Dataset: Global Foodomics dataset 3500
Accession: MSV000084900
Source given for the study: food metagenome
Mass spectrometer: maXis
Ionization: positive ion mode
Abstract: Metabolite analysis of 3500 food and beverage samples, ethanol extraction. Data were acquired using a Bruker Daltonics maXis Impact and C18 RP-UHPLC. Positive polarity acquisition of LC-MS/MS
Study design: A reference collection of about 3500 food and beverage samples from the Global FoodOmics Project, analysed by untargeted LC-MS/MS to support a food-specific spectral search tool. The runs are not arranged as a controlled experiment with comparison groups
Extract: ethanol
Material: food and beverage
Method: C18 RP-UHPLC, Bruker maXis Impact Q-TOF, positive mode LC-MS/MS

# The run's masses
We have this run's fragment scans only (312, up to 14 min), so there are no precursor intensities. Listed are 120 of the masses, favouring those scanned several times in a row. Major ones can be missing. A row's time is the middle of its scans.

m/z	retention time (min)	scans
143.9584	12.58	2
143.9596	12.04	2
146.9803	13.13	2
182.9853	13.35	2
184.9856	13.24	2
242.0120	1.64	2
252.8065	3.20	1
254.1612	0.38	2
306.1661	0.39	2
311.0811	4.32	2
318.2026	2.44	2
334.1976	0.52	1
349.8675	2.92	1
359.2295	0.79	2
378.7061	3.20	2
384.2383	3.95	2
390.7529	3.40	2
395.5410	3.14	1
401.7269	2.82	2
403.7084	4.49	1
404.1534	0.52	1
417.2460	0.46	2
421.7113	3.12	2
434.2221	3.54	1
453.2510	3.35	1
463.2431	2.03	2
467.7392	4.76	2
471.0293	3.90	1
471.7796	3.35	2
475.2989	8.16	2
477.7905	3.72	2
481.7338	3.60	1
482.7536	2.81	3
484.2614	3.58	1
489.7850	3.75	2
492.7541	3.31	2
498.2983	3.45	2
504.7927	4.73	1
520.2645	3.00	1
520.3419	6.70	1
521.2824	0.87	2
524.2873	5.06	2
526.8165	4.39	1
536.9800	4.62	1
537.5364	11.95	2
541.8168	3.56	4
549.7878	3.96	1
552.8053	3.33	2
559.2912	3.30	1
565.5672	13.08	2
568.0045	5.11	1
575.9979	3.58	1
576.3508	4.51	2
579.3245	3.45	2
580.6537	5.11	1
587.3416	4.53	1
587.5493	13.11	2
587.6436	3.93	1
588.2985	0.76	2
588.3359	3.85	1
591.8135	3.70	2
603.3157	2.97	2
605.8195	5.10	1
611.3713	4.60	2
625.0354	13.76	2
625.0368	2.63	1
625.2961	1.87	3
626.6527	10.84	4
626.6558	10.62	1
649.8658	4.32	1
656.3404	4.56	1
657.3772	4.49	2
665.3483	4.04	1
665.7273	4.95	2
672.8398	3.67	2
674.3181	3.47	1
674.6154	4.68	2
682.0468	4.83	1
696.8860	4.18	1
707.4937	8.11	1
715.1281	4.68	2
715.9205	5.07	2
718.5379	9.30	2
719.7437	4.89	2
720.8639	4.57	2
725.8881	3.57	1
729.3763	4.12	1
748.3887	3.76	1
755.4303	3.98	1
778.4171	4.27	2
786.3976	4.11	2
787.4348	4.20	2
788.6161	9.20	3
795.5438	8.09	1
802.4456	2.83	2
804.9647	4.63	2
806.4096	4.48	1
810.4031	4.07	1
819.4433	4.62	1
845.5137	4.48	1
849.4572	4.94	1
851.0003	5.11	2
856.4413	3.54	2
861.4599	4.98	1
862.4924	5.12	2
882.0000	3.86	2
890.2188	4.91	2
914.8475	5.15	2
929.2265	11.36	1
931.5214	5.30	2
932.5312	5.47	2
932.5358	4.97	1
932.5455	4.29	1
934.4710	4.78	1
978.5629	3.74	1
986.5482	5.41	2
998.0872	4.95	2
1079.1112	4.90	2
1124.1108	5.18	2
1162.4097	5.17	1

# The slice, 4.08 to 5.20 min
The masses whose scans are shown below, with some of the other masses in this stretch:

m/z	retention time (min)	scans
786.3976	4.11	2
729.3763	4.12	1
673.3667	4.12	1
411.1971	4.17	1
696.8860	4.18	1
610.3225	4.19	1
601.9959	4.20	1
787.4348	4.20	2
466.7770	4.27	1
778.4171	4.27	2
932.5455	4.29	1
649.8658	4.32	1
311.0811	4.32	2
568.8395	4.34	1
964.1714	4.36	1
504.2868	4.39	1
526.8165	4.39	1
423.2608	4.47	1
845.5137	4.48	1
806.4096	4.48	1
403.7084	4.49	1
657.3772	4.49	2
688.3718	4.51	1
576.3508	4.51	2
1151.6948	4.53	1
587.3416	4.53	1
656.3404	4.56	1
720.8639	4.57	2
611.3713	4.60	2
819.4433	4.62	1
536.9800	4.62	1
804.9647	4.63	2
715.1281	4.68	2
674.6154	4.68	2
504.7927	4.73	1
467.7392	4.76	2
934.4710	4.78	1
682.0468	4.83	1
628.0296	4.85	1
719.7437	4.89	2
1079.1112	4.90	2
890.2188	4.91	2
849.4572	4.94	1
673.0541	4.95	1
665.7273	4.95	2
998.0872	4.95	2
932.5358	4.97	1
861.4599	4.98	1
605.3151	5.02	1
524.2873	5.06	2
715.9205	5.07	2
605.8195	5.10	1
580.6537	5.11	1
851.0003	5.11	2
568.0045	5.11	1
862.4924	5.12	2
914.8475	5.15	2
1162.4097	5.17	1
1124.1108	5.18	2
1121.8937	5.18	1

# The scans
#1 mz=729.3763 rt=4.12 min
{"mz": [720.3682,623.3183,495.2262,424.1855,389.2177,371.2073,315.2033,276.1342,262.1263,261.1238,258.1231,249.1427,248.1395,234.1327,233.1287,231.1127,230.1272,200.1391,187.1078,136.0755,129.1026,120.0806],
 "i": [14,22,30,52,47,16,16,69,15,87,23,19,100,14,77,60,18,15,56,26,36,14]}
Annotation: Fragments with one fitting formula: 129.1026 C6H13N2O+, 120.0806 C8H10N+.

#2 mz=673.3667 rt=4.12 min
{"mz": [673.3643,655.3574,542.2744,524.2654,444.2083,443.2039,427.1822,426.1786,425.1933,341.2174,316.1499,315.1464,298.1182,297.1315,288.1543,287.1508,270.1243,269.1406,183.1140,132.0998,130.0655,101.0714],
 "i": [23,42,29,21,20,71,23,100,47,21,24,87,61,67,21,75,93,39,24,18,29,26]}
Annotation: Ion C32H49N8O8+, likely [M+H]+ of C32H48N8O8; structure open. (p = 0.90). Likely class: Polypeptides.
Assigned peaks: 101.0714 C4H9N2O+; 130.0655 C9H8N+; 183.1140 C9H15N2O2+; 269.1406 C15H17N4O+; 270.1243 C15H16N3O2+; 297.1315 C11H17N6O4+; 298.1182 C16H16N3O3+; 315.1464 C16H19N4O3+; 426.1786 C21H24N5O5+; 443.2039 C21H27N6O5+; 655.3574 C32H47N8O7+; 673.3643 C32H49N8O8+ (precursor)
Possible structures for C32H48N8O8 [M+H]+ (probability): CC(C)CC(NC(=O)C(NC(=O)C(CCC(N)=O)NC(=O)C(Cc1c[nH]c2ccccc12)NC(=O)C(N)CCC(N)=O)C(C)C)C(=O)O (in silico) (0.12); something else (0.88)

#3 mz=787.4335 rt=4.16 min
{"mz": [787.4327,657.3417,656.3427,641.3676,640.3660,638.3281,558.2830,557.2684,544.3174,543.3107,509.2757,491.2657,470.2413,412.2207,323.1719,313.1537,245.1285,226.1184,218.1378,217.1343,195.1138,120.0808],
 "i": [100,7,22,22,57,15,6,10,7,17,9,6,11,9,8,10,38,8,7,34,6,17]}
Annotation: [M+H]+ of C38H58N8O10; a weak lead is CC(C)CC(NC(=O)C(NC(=O)C(CO)NC(=O)C(CCC(N)=O)NC(=O)C1CCCN1C(=O)C1CCCN1C(=O)C(N)Cc1ccccc1)C(C)C)C(=O)O or something close to it. (p = 0.55).
Assigned peaks: 120.0808 C8H10N+; 195.1138 C10H15N2O2+; 217.1343 C13H17N2O+; 226.1184 C10H16N3O3+; 245.1285 C14H17N2O2+; 544.3174 C33H42N3O4+; 557.2684 C22H37N8O9+; 558.2830 C29H40N3O8+; 638.3281 C32H44N7O7+; 640.3660 C29H50N7O9+; 787.4327 C38H59N8O10+ (precursor)

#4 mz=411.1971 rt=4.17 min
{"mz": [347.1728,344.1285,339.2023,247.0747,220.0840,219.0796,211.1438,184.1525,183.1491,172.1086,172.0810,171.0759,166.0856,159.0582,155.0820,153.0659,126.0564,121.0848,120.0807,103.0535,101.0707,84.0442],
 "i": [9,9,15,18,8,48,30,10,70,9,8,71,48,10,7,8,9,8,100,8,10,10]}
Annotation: Fragments with one fitting formula: 171.0759 C7H11N2O3+, 120.0807 C8H10N+, 103.0535 C8H7+, 101.0707 C4H9N2O+, 84.0442 C4H6NO+. Often a marker: 120.0807 (phenylalanine immonium); isomers are possible.

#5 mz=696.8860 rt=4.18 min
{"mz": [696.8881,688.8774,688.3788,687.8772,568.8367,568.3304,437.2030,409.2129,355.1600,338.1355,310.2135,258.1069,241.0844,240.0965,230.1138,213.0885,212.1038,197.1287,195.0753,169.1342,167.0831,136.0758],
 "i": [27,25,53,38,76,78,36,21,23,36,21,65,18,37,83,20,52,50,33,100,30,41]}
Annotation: Fragments with one fitting formula: 169.1342 C9H17N2O+.

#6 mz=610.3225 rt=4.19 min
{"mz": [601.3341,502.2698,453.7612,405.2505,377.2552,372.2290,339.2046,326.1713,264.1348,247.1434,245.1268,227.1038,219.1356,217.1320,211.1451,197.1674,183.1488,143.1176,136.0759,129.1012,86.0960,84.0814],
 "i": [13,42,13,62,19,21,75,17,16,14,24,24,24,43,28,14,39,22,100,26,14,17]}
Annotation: Ion formula probably C32H44N5O7+. Another ion of the same compound would help confirm this. (p = 0.56).
Assigned peaks: 84.0814 C5H10N+; 86.0960 C5H12N+; 136.0759 C8H10NO+; 143.1176 C7H15N2O+; 183.1488 C10H19N2O+; 211.1451 C11H19N2O2+; 219.1356 C12H17N3O+•; 227.1038 C10H15N2O4+; 247.1434 C14H19N2O2+; 264.1348 C13H18N3O3+; 326.1713 C15H24N3O5+; 372.2290 C21H30N3O3+; 405.2505 C21H33N4O4+; 502.2698 C30H36N3O4+

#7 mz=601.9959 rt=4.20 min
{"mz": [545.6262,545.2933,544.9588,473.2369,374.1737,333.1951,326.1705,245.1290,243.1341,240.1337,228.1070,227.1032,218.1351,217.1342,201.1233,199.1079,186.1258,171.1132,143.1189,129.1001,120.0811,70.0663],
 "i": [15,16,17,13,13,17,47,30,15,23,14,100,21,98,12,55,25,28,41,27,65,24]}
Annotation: Fragments with one fitting formula: 143.1189 C7H15N2O+, 120.0811 C8H10N+. Often a marker: 120.0811 (phenylalanine immonium); isomers are possible.

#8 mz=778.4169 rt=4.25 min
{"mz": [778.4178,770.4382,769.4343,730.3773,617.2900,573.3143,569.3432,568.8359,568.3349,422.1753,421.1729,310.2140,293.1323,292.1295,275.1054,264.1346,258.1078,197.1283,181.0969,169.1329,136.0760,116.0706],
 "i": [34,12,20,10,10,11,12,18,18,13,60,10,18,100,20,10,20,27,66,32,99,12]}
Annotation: [M+H]+ of C40H55N7O9; a weak lead is CCC(C)C(N)C(=O)NC(C(=O)NC(Cc1ccc(O)cc1)C(=O)N1CCCC1C(=O)NC(Cc1c[nH]c2ccccc12)C(=O)NC(C(=O)O)C(C)O)C(C)C or something close to it. A better scan would help confirm this. (p = 0.50).
Assigned peaks: 116.0706 C5H10NO2+; 136.0760 C8H10NO+; 169.1329 C9H17N2O+; 181.0969 C9H13N2O2+; 197.1283 C10H17N2O2+; 258.1078 C10H16N3O5+; 264.1346 C13H18N3O3+; 421.1729 C19H25N4O7+; 778.4178 C40H56N7O9+ (precursor)
Possible structures for C40H55N7O9 [M+H]+ (probability): CCC(C)C(N)C(=O)NC(C(=O)NC(Cc1ccc(O)cc1)C(=O)N1CCCC1C(=O)NC(Cc1c[nH]c2ccccc12)C(=O)NC(C(=O)O)C(C)O)C(C)C (0.19); something else (0.81)

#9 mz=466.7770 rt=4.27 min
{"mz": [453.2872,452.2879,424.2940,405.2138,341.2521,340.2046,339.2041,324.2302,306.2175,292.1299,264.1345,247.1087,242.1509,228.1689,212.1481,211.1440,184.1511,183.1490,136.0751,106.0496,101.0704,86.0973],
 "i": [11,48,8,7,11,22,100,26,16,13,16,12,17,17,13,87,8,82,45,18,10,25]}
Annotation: Fragments with one fitting formula: 106.0496 C3H8NO3+, 101.0704 C4H9N2O+, 86.0973 C5H12N+. Often a marker: 86.0973 (leucine or isoleucine immonium); isomers are possible.

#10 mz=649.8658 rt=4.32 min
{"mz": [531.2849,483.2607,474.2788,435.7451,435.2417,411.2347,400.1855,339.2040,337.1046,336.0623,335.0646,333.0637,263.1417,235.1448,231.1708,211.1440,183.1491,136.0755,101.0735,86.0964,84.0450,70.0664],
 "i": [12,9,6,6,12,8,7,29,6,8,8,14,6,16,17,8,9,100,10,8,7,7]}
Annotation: Fragments with one fitting formula: 86.0964 C5H12N+, 84.0450 C4H6NO+.

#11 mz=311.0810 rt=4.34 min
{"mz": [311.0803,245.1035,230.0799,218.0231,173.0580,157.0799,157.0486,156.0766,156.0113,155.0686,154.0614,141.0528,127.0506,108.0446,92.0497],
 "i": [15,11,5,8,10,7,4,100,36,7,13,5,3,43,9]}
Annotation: [M+H]+ of C12H14N4O4S, probably Sulfadimethoxine, COc1cc(NS(=O)(=O)c2ccc(N)cc2)nc(OC)n1. (p = 0.79).
Assigned peaks: 92.0497 C6H6N+ (*c1ccc(N)cc1); 108.0446 C6H6NO+; 154.0614 C6H8N3O2+ (*Nc1cc(OC)nc(OC)n1); 156.0113 C6H6NO2S+ (*S(=O)(=O)c1ccc(N)cc1); 156.0766 C6H10N3O2+ (*Nc1cc(OC)nc(OC)n1); 218.0231 C6H8N3O4S+ (*S(=O)(=O)Nc1cc(OC)nc(OC)n1); 245.1035 C12H13N4O2+; 311.0803 C12H15N4O4S+ (precursor)
Possible structures for C12H14N4O4S [M+H]+ (probability): Sulfadimethoxine, COc1cc(NS(=O)(=O)c2ccc(N)cc2)nc(OC)n1 (0.79); sulphamoprine, COc1cc(OC)nc(NS(=O)(=O)c2ccc(N)cc2)n1 (0.09); Sulfadoxine, COc1ncnc(NS(=O)(=O)c2ccc(N)cc2)c1OC (0.05); something else (0.07)

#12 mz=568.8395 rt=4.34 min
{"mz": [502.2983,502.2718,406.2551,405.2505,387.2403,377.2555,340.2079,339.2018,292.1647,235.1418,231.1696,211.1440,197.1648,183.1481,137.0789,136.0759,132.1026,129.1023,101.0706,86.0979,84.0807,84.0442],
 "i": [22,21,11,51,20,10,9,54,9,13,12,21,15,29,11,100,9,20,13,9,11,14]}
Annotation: Fragments with one fitting formula: 132.1026 C6H14NO2+, 101.0706 C4H9N2O+, 84.0807 C5H10N+, 84.0442 C4H6NO+.

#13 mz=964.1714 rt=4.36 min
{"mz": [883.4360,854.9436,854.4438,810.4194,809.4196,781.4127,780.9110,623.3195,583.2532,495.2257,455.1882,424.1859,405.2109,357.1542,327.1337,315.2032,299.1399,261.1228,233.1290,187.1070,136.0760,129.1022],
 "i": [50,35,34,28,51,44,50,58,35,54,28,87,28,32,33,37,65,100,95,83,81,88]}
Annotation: Fragments with one fitting formula: 136.0760 C8H10NO+. Often a marker: 136.0760 (tyrosine immonium); isomers are possible.

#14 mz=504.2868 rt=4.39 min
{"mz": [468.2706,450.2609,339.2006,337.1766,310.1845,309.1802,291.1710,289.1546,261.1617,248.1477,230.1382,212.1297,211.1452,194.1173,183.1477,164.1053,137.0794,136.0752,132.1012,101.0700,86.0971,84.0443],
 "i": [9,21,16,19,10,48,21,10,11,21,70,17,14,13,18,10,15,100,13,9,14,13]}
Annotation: Fragments with one fitting formula: 101.0700 C4H9N2O+, 86.0971 C5H12N+, 84.0443 C4H6NO+.

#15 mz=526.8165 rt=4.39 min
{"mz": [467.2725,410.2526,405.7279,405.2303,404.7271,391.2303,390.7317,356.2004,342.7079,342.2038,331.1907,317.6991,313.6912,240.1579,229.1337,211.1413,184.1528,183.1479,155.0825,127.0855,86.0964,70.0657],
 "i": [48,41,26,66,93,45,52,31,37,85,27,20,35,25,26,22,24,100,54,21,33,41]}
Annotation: Fragments with one fitting formula: 86.0964 C5H12N+, 70.0657 C4H8N+. Often a marker: 86.0964 (leucine or isoleucine immonium), 70.0657 (proline immonium); isomers are possible.

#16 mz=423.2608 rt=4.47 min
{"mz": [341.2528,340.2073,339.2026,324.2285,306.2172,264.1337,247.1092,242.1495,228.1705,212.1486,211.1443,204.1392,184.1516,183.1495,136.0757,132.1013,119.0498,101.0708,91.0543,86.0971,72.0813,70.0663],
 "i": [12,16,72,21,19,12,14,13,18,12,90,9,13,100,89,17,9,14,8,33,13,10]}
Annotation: Fragments with one fitting formula: 101.0708 C4H9N2O+, 91.0543 C7H7+, 86.0971 C5H12N+, 72.0813 C4H10N+. Often a marker: 86.0971 (leucine or isoleucine immonium); isomers are possible. Formula candidates: C21H35N4O5+ 0.13.

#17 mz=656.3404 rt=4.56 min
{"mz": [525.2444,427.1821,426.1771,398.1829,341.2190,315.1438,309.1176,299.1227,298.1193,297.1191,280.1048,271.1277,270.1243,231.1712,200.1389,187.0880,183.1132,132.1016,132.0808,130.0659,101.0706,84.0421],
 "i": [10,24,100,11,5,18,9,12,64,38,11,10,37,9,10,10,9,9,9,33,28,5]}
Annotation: Ion C32H46N7O8+, likely [M+H]+ of C32H45N7O8; structure open. (p = 0.90).
Assigned peaks: 101.0706 C4H9N2O+; 130.0659 C9H8N+; 132.0808 C9H10N+; 132.1016 C6H14NO2+; 183.1132 C9H15N2O2+; 200.1389 C9H18N3O2+; 231.1712 C11H23N2O3+; 270.1243 C15H16N3O2+; 280.1048 C11H14N5O4+; 297.1191 C12H17N4O5+; 298.1193 C16H16N3O3+; 426.1771 C21H24N5O5+; 525.2444 C26H33N6O6+
Possible structures for C32H45N7O8 [M+H]+ (probability): CC(C)CC(NC(=O)C(NC(=O)C(CCC(N)=O)NC(=O)C(Cc1c[nH]c2ccccc12)NC(=O)C1CCC(=O)N1)C(C)C)C(=O)O (in silico) (0.11); CCC(C)C(NC(=O)C(NC(=O)C(CCC(N)=O)NC(=O)C(Cc1c[nH]c2ccccc12)NC(=O)C1CCC(=O)N1)C(C)C)C(=O)O (in silico) (0.06); something else (0.83)

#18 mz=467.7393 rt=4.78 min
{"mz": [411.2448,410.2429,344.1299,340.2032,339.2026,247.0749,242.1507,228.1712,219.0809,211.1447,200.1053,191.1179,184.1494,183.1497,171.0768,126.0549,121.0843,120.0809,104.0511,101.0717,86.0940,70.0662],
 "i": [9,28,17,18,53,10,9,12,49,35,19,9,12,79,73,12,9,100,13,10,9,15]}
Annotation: Fragments with one fitting formula: 120.0809 C8H10N+, 101.0717 C4H9N2O+. Often a marker: 120.0809 (phenylalanine immonium); isomers are possible.

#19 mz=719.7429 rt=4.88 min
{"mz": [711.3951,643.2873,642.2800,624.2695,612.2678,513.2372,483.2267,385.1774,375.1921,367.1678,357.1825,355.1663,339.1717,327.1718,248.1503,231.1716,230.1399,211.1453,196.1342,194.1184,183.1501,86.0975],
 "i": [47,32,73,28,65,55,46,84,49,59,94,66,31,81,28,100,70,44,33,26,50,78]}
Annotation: Fragments with one fitting formula: 86.0975 C5H12N+. Often a marker: 86.0975 (leucine or isoleucine immonium); isomers are possible.

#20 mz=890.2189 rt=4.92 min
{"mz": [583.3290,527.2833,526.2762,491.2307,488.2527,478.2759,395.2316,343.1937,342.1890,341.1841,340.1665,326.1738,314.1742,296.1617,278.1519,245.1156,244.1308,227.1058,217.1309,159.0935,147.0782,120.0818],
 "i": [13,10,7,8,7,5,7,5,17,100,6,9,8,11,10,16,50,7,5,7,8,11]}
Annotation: Fragments with one fitting formula: 120.0818 C8H10N+.

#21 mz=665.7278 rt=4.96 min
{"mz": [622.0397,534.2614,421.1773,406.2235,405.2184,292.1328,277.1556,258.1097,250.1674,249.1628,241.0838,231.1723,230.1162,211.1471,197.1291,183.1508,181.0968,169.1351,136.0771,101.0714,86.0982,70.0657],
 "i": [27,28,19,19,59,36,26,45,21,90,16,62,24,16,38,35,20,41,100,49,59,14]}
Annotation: Fragments with one fitting formula: 101.0714 C4H9N2O+, 70.0657 C4H8N+.

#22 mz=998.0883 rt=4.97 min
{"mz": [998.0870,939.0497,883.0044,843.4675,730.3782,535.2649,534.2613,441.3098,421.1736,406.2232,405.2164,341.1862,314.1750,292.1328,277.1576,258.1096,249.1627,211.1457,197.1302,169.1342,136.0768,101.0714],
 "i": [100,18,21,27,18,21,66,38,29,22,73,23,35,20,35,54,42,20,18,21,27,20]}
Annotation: Fragments with one fitting formula: 169.1342 C9H17N2O+, 136.0768 C8H10NO+, 101.0714 C4H9N2O+. Often a marker: 136.0768 (tyrosine immonium); isomers are possible.

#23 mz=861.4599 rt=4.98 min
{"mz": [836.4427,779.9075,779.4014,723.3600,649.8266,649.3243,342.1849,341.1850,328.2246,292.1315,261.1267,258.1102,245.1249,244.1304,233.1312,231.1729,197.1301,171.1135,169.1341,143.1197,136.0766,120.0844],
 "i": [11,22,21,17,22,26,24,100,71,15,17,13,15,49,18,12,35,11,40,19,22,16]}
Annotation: Fragments with one fitting formula: 169.1341 C9H17N2O+, 136.0766 C8H10NO+. Often a marker: 136.0766 (tyrosine immonium); isomers are possible.

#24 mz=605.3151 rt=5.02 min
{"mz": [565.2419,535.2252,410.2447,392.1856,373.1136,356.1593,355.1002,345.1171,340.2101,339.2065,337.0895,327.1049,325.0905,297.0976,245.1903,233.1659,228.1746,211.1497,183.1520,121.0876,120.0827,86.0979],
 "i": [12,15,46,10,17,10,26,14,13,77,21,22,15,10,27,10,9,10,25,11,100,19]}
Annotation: Unknown.

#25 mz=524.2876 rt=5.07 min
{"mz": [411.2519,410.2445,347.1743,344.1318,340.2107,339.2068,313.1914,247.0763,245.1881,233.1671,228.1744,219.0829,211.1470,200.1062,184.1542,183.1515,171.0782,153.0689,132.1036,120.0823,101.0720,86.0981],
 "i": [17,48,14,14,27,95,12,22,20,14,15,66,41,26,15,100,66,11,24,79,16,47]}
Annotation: Fragments with one fitting formula: 101.0720 C4H9N2O+.

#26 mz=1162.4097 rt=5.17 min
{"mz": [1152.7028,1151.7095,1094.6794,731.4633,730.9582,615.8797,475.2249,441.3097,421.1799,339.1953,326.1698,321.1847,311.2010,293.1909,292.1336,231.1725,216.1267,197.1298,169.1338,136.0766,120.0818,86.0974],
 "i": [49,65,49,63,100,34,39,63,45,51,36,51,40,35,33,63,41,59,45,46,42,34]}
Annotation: Fragments with one fitting formula: 136.0766 C8H10NO+, 120.0818 C8H10N+, 86.0974 C5H12N+. Often a marker: 136.0766 (tyrosine immonium), 120.0818 (phenylalanine immonium), 86.0974 (leucine or isoleucine immonium); isomers are possible.

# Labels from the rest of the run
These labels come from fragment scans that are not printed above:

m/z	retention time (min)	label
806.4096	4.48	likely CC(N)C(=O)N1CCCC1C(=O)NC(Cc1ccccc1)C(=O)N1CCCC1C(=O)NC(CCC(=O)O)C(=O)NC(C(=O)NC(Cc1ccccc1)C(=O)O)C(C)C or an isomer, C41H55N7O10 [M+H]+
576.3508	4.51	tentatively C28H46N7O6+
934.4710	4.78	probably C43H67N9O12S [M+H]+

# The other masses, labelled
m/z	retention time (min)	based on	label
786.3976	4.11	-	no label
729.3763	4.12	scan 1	no label
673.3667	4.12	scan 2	probably C32H48N8O8 [M+H]+
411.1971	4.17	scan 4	no label
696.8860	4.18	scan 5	no label
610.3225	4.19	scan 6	tentatively C32H44N5O7+
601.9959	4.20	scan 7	no label
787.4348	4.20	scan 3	tentatively CC(C)CC(NC(=O)C(NC(=O)C(CO)NC(=O)C(CCC(N)=O)NC(=O)C1CCCN1C(=O)C1CCCN1C(=O)C(N)Cc1ccccc1)C(C)C)C(=O)O or an isomer, C38H58N8O10 [M+H]+
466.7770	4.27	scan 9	no label
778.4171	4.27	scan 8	tentatively CCC(C)C(N)C(=O)NC(C(=O)NC(Cc1ccc(O)cc1)C(=O)N1CCCC1C(=O)NC(Cc1c[nH]c2ccccc12)C(=O)NC(C(=O)O)C(C)O)C(C)C or an isomer, C40H55N7O9 [M+H]+
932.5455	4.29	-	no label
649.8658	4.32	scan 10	no label
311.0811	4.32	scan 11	likely Sulfadimethoxine, C12H14N4O4S [M+H]+, often an added standard
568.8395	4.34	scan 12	no label
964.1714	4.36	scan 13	no label
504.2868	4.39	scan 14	no label
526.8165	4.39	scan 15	no label
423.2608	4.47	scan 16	no label
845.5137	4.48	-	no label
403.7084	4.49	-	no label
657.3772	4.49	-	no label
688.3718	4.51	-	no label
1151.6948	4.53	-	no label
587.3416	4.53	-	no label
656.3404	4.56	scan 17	probably C32H45N7O8 [M+H]+
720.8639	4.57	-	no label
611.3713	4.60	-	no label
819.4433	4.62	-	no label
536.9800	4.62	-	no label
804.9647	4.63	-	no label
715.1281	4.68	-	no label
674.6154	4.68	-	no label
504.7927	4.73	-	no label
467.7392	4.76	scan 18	no label
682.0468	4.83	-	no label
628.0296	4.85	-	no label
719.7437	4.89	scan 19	no label
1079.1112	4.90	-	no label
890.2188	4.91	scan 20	no label
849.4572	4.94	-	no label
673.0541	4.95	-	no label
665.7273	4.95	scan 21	no label
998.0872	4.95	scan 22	no label
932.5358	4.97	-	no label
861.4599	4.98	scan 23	no label
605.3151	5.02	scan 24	no label
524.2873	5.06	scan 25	no label
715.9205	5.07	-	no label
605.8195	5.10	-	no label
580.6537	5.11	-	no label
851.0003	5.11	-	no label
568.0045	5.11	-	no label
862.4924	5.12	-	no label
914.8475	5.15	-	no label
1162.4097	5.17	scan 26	no label
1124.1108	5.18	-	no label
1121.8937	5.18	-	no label